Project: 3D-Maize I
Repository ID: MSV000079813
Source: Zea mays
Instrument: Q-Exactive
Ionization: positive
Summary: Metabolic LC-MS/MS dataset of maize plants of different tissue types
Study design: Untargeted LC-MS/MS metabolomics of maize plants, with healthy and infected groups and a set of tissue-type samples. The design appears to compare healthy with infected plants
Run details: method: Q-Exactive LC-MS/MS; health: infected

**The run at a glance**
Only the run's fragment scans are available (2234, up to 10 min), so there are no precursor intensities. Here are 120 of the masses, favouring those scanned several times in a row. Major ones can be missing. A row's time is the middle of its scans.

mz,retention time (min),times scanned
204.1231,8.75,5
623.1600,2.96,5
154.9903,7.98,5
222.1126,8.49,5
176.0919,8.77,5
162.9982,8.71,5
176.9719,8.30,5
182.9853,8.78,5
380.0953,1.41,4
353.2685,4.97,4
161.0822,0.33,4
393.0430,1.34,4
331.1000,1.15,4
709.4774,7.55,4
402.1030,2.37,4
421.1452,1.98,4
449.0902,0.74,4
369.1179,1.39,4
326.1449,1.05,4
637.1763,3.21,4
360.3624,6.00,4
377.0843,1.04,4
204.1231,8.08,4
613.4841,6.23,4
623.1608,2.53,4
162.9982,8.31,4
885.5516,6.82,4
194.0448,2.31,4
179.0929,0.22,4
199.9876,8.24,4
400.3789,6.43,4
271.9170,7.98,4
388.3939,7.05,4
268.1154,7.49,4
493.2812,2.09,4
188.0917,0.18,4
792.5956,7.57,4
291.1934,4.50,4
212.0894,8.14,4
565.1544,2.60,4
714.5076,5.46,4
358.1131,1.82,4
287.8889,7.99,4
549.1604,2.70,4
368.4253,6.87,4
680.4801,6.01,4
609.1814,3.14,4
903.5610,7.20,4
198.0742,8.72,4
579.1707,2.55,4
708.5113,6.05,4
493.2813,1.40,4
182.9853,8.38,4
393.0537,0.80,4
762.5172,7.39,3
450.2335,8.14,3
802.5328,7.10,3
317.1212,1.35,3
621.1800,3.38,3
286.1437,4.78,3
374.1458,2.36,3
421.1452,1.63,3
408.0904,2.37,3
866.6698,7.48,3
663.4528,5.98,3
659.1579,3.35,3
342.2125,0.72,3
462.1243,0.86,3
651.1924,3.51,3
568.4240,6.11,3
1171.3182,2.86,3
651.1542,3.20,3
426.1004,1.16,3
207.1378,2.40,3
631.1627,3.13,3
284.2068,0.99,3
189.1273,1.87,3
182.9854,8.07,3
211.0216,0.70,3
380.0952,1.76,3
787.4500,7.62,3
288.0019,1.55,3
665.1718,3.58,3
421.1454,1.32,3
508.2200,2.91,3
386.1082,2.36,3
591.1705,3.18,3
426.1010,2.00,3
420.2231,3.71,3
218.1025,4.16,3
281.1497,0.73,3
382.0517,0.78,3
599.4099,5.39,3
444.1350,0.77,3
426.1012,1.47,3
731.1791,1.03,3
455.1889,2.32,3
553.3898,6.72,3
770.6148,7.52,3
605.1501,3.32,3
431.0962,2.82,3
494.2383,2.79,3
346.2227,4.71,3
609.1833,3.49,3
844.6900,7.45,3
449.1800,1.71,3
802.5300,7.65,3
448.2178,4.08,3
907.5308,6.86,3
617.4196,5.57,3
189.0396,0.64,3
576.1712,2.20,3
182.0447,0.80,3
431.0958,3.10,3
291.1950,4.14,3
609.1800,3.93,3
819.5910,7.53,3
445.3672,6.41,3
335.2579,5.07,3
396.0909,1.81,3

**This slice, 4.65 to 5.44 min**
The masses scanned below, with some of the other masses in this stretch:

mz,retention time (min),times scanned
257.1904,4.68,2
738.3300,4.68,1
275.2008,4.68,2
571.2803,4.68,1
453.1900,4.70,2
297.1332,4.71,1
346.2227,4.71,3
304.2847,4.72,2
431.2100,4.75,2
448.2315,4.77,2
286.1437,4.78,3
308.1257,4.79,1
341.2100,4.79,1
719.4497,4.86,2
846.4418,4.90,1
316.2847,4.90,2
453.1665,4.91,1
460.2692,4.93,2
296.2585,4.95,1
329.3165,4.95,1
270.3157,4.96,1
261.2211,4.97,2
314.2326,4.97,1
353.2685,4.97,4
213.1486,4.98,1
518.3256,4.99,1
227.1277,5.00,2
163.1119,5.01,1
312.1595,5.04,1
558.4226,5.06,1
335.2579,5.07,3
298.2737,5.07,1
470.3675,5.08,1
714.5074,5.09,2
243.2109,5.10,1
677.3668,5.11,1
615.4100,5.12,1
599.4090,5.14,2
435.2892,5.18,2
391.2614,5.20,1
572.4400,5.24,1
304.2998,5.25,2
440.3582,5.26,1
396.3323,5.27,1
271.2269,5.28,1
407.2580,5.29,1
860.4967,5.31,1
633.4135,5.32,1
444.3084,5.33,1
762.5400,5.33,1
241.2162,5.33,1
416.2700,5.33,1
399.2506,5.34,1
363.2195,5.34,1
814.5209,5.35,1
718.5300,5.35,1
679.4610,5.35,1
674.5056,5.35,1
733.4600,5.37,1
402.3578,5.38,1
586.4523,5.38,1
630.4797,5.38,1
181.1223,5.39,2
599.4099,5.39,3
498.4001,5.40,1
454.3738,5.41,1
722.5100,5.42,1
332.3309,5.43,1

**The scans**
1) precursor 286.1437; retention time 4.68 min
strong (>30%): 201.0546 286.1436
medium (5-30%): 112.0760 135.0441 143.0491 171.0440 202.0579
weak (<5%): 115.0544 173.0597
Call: Neutral formula C17H19NO3 ([M+H]+); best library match Piperine, SMILES O=C(C=CC=Cc1ccc2c(c1)OCO2)N1CCCCC1. Class: Alkaloids and derivatives.

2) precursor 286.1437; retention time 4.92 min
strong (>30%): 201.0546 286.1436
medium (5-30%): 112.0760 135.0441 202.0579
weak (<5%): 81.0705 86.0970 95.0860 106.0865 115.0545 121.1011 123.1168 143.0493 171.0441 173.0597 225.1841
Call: Formula C17H19NO3, ion [M+H]+. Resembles Piperine (O=C(C=CC=Cc1ccc2c(c1)OCO2)N1CCCCC1) but not peak for peak; possibly an isomer. (Alkaloids and derivatives)

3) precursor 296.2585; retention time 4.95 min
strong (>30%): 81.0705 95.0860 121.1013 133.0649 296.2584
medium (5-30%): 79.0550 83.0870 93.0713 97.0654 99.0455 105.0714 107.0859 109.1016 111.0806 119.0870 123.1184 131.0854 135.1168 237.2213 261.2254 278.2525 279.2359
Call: Ion formula C18H34NO2+; adduct and structure open.

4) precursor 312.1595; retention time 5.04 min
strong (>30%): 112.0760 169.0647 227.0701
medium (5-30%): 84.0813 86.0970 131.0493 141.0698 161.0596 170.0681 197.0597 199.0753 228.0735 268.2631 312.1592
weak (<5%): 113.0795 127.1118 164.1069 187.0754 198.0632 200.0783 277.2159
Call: Likely Piperettine, O=C(C=CC=CC=Cc1ccc2c(c1)OCO2)N1CCCCC1 (C19H21NO3, [M+H]+). Likely class: Benzodioxoles.
Possible structures for C19H21NO3 [M+H]+ (probability): 0.72 Piperettine, O=C(C=CC=CC=Cc1ccc2c(c1)OCO2)N1CCCCC1 | 0.28 something else

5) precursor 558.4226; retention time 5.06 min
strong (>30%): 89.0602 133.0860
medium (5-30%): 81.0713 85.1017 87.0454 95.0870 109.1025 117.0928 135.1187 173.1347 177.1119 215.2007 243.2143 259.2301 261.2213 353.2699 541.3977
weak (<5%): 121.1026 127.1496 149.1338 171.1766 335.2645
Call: Ion C27H60NO10+, likely [M+NH4]+ of C27H56O10; structure open. Likely class: Organooxygen compounds.
Possible structures for C27H56O10 [M+NH4]+ (probability): 0.19 CCCCCCCCCOCCOCCOCCOCCOCCOCCOCCOCCOCCO | 0.81 something else

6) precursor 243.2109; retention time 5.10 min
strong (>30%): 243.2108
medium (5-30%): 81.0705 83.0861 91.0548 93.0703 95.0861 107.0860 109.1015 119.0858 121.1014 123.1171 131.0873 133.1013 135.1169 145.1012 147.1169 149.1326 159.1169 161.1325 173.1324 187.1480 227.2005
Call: Ion formula C18H27+; adduct and structure open.

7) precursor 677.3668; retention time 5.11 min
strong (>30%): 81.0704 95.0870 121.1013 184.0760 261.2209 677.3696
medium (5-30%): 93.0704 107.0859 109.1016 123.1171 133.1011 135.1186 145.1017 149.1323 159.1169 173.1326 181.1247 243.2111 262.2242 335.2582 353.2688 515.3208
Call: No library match. No formula scored well. Small ions: 149.1323 C11H17+, 121.1013 C9H13+, 109.1016 C8H13+, 107.0859 C8H11+, 81.0704 C6H9+.

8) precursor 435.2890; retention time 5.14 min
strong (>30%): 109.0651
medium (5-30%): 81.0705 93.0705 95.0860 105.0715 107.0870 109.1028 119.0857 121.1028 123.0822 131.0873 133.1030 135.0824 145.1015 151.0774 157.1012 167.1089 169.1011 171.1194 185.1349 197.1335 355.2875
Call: Ion formula C29H39O3+; adduct and structure open.

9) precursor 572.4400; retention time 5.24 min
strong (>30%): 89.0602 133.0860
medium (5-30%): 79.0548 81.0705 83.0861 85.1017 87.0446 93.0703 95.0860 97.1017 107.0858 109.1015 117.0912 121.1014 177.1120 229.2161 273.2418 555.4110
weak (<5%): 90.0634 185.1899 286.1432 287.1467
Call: Ion C28H62NO10+, likely [M+NH4]+ of C28H58O10; structure open. Likely class: Organooxygen compounds.
Possible structures for C28H58O10 [M+NH4]+ (probability): 0.46 CCCCCCCCCCOCCOCCOCCOCCOCCOCCOCCOCCOCCO | 0.05 CC(C)CCCCCCCOCCOCCOCCOCCOCCOCCOCCOCCOCCO | 0.49 something else

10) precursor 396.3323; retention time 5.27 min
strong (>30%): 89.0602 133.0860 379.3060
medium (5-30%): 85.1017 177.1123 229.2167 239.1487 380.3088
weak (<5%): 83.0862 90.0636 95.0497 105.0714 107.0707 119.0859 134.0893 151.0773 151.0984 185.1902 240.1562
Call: Ion C20H46NO6+, likely [M+NH4]+ of C20H42O6; structure open. Likely class: Organooxygen compounds.
Possible structures for C20H42O6 [M+NH4]+ (probability): 0.52 2-[2-[2-[2-(2-decoxyethoxy)ethoxy]ethoxy]ethoxy]ethanol, CCCCCCCCCCOCCOCCOCCOCCOCCO | 0.06 CCCCC(C)CCCCOCCOCCOCCOCCOCCO | 0.05 CCCCCCC(C)CCOCCOCCOCCOCCOCCO | 0.04 CC(C)CCCCCCCOCCOCCOCCOCCOCCO | 0.04 CCCCCC(C)CCCOCCOCCOCCOCCOCCO | 0.29 something else

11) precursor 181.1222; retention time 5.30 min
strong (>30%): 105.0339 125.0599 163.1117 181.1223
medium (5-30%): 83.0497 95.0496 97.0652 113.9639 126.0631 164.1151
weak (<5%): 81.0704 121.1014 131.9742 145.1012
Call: Ion C11H17O2+, likely [M+H]+ of C11H16O2; structure open.

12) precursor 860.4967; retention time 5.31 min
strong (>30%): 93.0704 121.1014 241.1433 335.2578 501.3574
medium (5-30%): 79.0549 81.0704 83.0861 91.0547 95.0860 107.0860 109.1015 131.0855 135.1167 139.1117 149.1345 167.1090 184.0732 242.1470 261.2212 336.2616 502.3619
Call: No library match. No formula scored well. Small ions: 139.1117 C9H15O+, 121.1014 C9H13+, 95.0860 C7H11+, 93.0704 C7H9+, 81.0704 C6H9+.

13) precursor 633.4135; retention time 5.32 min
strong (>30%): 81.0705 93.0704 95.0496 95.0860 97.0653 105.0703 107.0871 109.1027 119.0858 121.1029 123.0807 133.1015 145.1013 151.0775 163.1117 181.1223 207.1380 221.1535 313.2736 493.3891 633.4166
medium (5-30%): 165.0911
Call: Best ion formula, uncertain: C40H57O6+.

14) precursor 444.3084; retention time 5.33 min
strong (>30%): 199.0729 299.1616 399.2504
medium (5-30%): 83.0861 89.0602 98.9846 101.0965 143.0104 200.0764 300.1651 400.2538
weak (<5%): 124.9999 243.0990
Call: Ion C20H47NO7P+, likely [M+NH4]+ of C20H43O7P; structure open.
Possible structures for C20H43O7P [M+NH4]+ (probability): 0.10 CCCCCCOCCOP(=O)(OCCOCCCC)OCCOCCCC (in silico) | 0.90 something else

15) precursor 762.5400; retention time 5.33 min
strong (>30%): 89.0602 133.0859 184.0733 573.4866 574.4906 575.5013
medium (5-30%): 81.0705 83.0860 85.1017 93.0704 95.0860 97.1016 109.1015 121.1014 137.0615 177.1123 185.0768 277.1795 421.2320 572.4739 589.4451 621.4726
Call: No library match. No formula scored well. Small ions: 133.0859 C6H13O3+, 95.0860 C7H11+, 89.0602 C4H9O2+, 85.1017 C6H13+, 81.0705 C6H9+. Often a marker: 133.0859 (polyethylene glycol unit), 89.0602 (polyethylene glycol unit); isomers are possible.

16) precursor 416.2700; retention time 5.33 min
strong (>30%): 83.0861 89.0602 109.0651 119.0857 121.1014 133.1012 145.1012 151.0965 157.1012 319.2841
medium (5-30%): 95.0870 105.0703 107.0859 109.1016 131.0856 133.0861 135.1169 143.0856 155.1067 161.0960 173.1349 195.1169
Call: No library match. No formula scored well. Small ions: 121.1014 C9H13+, 119.0857 C9H11+, 109.0651 C7H9O+, 89.0602 C4H9O2+, 83.0861 C6H11+. Often a marker: 89.0602 (polyethylene glycol unit); isomers are possible.

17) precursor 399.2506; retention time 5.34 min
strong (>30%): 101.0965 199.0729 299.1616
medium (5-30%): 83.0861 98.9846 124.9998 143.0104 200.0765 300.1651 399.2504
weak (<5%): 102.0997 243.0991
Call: Neutral formula C18H39O7P ([M+H]+); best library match Tri(butoxyethyl)phosphate, SMILES CCCCOCCOP(=O)(OCCOCCCC)OCCOCCCC. Isomers are not excluded. Belongs to Organic phosphoric acids and derivatives.

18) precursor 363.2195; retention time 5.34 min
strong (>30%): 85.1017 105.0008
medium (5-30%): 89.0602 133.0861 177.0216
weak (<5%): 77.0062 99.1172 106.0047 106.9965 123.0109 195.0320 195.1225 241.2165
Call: Ion C18H35O5S+, likely [M+H]+ of C18H34O5S; structure open. Likely class: Carboxylic acids and derivatives.
Possible structures for C18H34O5S [M+H]+ (probability): 0.12 CCCCCCCCCCCCOC(=O)CCS(=O)CCC(=O)O (in silico) | 0.88 something else

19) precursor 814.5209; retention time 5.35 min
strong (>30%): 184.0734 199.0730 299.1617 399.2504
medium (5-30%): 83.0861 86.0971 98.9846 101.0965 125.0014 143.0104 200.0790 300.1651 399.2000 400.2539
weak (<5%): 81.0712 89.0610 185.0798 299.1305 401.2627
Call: Comes out with scan 17, and the two masses fit one molecule, C18H39O7P, as [M+H]+ there and [2M+NH4]+ here. Likely Tri(butoxyethyl)phosphate, CCCCOCCOP(=O)(OCCOCCCC)OCCOCCCC (C18H39O7P, [2M+NH4]+). Likely class: Organic phosphoric acids and derivatives. Another ion of the same compound would help confirm this.

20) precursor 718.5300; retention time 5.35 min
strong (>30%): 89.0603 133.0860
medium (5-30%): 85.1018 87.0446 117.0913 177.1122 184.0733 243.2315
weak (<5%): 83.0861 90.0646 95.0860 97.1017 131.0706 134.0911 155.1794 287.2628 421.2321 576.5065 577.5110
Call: Ion C35H76NO13+, likely [M+NH4]+ of C35H72O13; structure open. Likely class: Organooxygen compounds.
Possible structures for C35H72O13 [M+NH4]+ (probability): 0.48 CCCCCCCCCCCOCCOCCOCCOCCOCCOCCOCCOCCOCCOCCOCCOCCO | 0.52 something else

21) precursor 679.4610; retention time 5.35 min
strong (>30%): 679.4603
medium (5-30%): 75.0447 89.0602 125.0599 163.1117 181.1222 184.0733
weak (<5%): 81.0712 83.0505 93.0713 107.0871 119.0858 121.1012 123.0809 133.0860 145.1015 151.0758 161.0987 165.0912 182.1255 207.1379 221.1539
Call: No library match. No formula scored well. Small ions: 163.1117 C11H15O+, 133.0860 C6H13O3+, 125.0599 C7H9O2+, 89.0602 C4H9O2+, 75.0447 C3H7O2+. Often a marker: 133.0860 (polyethylene glycol unit), 89.0602 (polyethylene glycol unit); isomers are possible.

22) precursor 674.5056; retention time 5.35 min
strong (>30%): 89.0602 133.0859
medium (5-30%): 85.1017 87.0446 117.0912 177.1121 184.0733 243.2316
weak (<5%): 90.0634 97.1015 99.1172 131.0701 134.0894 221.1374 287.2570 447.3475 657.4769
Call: [M+NH4]+ of C33H68O12; a weak lead is CCCCCCCCCCCOCCOCCOCCOCCOCCOCCOCCOCCOCCOCCOCCO or something close to it. Likely class: Organooxygen compounds.

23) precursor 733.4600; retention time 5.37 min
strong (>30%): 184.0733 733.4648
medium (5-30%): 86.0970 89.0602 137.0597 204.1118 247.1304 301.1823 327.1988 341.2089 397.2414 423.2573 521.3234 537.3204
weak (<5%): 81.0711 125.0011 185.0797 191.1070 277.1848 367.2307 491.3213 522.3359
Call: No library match. No formula scored well. Small ions: 89.0602 C4H9O2+, 86.0970 C5H12N+.

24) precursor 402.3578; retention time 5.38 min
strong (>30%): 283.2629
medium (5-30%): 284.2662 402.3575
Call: [M]+ of C23H48NO4; probably 2-hexadecanoyloxyethyl-bis(2-hydroxyethyl)-methylazanium, CCCCCCCCCCCCCCCC(=O)OCC[N+](C)(CCO)CCO or a near isomer.

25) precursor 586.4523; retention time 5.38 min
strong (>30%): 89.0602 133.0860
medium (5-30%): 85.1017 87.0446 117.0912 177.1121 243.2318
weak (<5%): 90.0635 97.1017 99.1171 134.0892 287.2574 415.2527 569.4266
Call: [M+NH4]+ of C29H60O10; a weak lead is CCCCCCCCCCCOCCOCCOCCOCCOCCOCCOCCOCCOCCO or something close to it. Likely class: Organooxygen compounds.

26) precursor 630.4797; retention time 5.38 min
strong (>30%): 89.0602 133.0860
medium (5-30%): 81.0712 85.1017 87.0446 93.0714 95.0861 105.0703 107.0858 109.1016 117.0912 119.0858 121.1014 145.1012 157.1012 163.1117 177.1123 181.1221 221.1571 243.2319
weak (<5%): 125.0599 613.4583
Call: Best ion formula, uncertain: C31H68NO11+. This scan alone may not settle the call.
Possible structures for C31H64O11 [M+NH4]+ (probability): 0.37 CCCCCCCCCCCOCCOCCOCCOCCOCCOCCOCCOCCOCCOCCO | 0.63 something else

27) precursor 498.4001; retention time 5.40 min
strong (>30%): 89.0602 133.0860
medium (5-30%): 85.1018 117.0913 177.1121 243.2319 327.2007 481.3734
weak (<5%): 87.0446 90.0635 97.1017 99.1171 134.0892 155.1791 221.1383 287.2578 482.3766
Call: [M+NH4]+ of C25H52O8; a weak lead is CCCCCCCCCCCOCCOCCOCCOCCOCCOCCOCCO or something close to it. Likely class: Organooxygen compounds.

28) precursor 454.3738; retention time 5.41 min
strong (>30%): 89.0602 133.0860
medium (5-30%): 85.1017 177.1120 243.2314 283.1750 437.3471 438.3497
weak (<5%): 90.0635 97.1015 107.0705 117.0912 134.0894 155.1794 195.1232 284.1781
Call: [M+NH4]+ of C23H48O7; a weak lead is CCCCCCCCCCCOCCOCCOCCOCCOCCOCCO or something close to it. Likely class: Organooxygen compounds.

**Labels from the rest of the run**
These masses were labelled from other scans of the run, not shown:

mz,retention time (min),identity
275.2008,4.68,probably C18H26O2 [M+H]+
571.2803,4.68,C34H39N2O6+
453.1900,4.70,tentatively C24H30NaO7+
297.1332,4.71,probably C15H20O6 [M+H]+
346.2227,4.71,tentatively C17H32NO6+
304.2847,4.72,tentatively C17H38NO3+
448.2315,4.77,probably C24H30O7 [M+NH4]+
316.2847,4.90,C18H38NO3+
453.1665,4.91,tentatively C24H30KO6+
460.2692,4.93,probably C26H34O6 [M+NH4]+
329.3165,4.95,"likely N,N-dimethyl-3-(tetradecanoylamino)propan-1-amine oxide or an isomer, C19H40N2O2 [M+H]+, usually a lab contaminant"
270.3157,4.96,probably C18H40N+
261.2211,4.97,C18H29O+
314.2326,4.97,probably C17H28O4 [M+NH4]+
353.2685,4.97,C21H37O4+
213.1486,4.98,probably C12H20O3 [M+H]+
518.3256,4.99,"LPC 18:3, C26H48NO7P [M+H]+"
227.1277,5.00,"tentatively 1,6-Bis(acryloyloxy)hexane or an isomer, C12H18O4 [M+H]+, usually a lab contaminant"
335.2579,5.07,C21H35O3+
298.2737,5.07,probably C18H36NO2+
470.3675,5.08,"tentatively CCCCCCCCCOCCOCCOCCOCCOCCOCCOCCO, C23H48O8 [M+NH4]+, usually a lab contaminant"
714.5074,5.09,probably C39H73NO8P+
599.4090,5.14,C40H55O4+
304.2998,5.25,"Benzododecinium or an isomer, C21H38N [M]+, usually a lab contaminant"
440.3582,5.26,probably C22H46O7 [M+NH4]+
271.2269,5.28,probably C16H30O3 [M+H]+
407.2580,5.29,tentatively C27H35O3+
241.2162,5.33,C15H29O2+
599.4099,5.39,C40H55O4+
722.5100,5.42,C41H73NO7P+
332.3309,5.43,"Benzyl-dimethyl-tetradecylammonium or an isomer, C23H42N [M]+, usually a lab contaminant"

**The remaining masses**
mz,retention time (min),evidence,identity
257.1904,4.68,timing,probably [M+H-H2O]+ of the molecule that gives 275.2008 (C18H26O2)
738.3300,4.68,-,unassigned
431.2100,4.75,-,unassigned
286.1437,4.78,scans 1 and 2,"putatively Piperine, C17H19NO3 [M+H]+"
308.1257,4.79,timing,probably [M+Na]+ of the molecule that gives 286.1437 (putatively Piperine)
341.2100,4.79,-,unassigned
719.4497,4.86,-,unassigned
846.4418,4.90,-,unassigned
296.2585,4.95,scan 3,C18H34NO2+
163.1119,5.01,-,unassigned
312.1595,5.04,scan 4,"likely Piperettine, C19H21NO3 [M+H]+"
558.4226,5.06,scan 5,probably C27H56O10 [M+NH4]+
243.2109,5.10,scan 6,C18H27+
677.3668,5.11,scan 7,unassigned
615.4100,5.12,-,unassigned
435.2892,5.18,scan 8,C29H39O3+
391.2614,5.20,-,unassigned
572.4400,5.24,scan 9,probably C28H58O10 [M+NH4]+
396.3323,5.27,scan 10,probably C20H42O6 [M+NH4]+
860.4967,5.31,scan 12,unassigned
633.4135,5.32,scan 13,tentatively C40H57O6+
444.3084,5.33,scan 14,probably C20H43O7P [M+NH4]+
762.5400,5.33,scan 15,unassigned
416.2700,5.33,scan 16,unassigned
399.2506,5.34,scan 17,"putatively Tri(butoxyethyl)phosphate, C18H39O7P [M+H]+, usually a lab contaminant"
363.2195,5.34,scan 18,probably C18H34O5S [M+H]+
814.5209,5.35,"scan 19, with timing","probably [2M+NH4]+ of the molecule that gives 399.2506 (putatively Tri(butoxyethyl)phosphate), usually a lab contaminant"
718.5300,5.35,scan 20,"probably C35H72O13 [M+NH4]+, in a PEG-type series, so probably a contaminant"
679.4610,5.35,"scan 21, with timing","probably [M+Na]+ of the molecule that gives 674.5056 (C33H68O12), usually a lab contaminant"
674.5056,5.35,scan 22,"tentatively CCCCCCCCCCCOCCOCCOCCOCCOCCOCCOCCOCCOCCOCCOCCO or an isomer, C33H68O12 [M+NH4]+, usually a lab contaminant"
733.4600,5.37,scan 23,unassigned
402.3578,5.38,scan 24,"likely 2-hexadecanoyloxyethyl-bis(2-hydroxyethyl)-methylazanium or an isomer, C23H48NO4 [M]+, usually a lab contaminant"
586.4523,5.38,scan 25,"tentatively CCCCCCCCCCCOCCOCCOCCOCCOCCOCCOCCOCCOCCO or an isomer, C29H60O10 [M+NH4]+, usually a lab contaminant"
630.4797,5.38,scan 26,"tentatively C31H68NO11+, in a PEG-type series, so probably a contaminant"
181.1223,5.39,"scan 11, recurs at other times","probably C11H16O2 [M+H]+ (perhaps background, or a peak's tail)"
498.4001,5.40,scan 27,"tentatively CCCCCCCCCCCOCCOCCOCCOCCOCCOCCOCCO or an isomer, C25H52O8 [M+NH4]+, usually a lab contaminant"
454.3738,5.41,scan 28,"tentatively CCCCCCCCCCCOCCOCCOCCOCCOCCOCCO or an isomer, C23H48O7 [M+NH4]+, usually a lab contaminant"

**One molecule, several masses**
- At 4.68 min, 2 masses probably come from one molecule, C18H26O2: 275.2008 [M+H]+ and 257.1904 [M+H-H2O]+.
- At 4.78 min, 2 masses probably come from one molecule, putatively Piperine (C17H19NO3): 286.1437 [M+H]+ and 308.1257 [M+Na]+.
- At 5.34 min, 2 masses probably come from one molecule, putatively Tri(butoxyethyl)phosphate (C18H39O7P), usually a lab contaminant: 399.2506 [M+H]+ and 814.5209 [2M+NH4]+.
- At 5.35 min, 2 masses probably come from one molecule, tentatively CCCCCCCCCCCOCCOCCOCCOCCOCCOCCOCCOCCOCCOCCOCCO or an isomer (C33H68O12), usually a lab contaminant: 674.5056 [M+NH4]+ and 679.4610 [M+Na]+.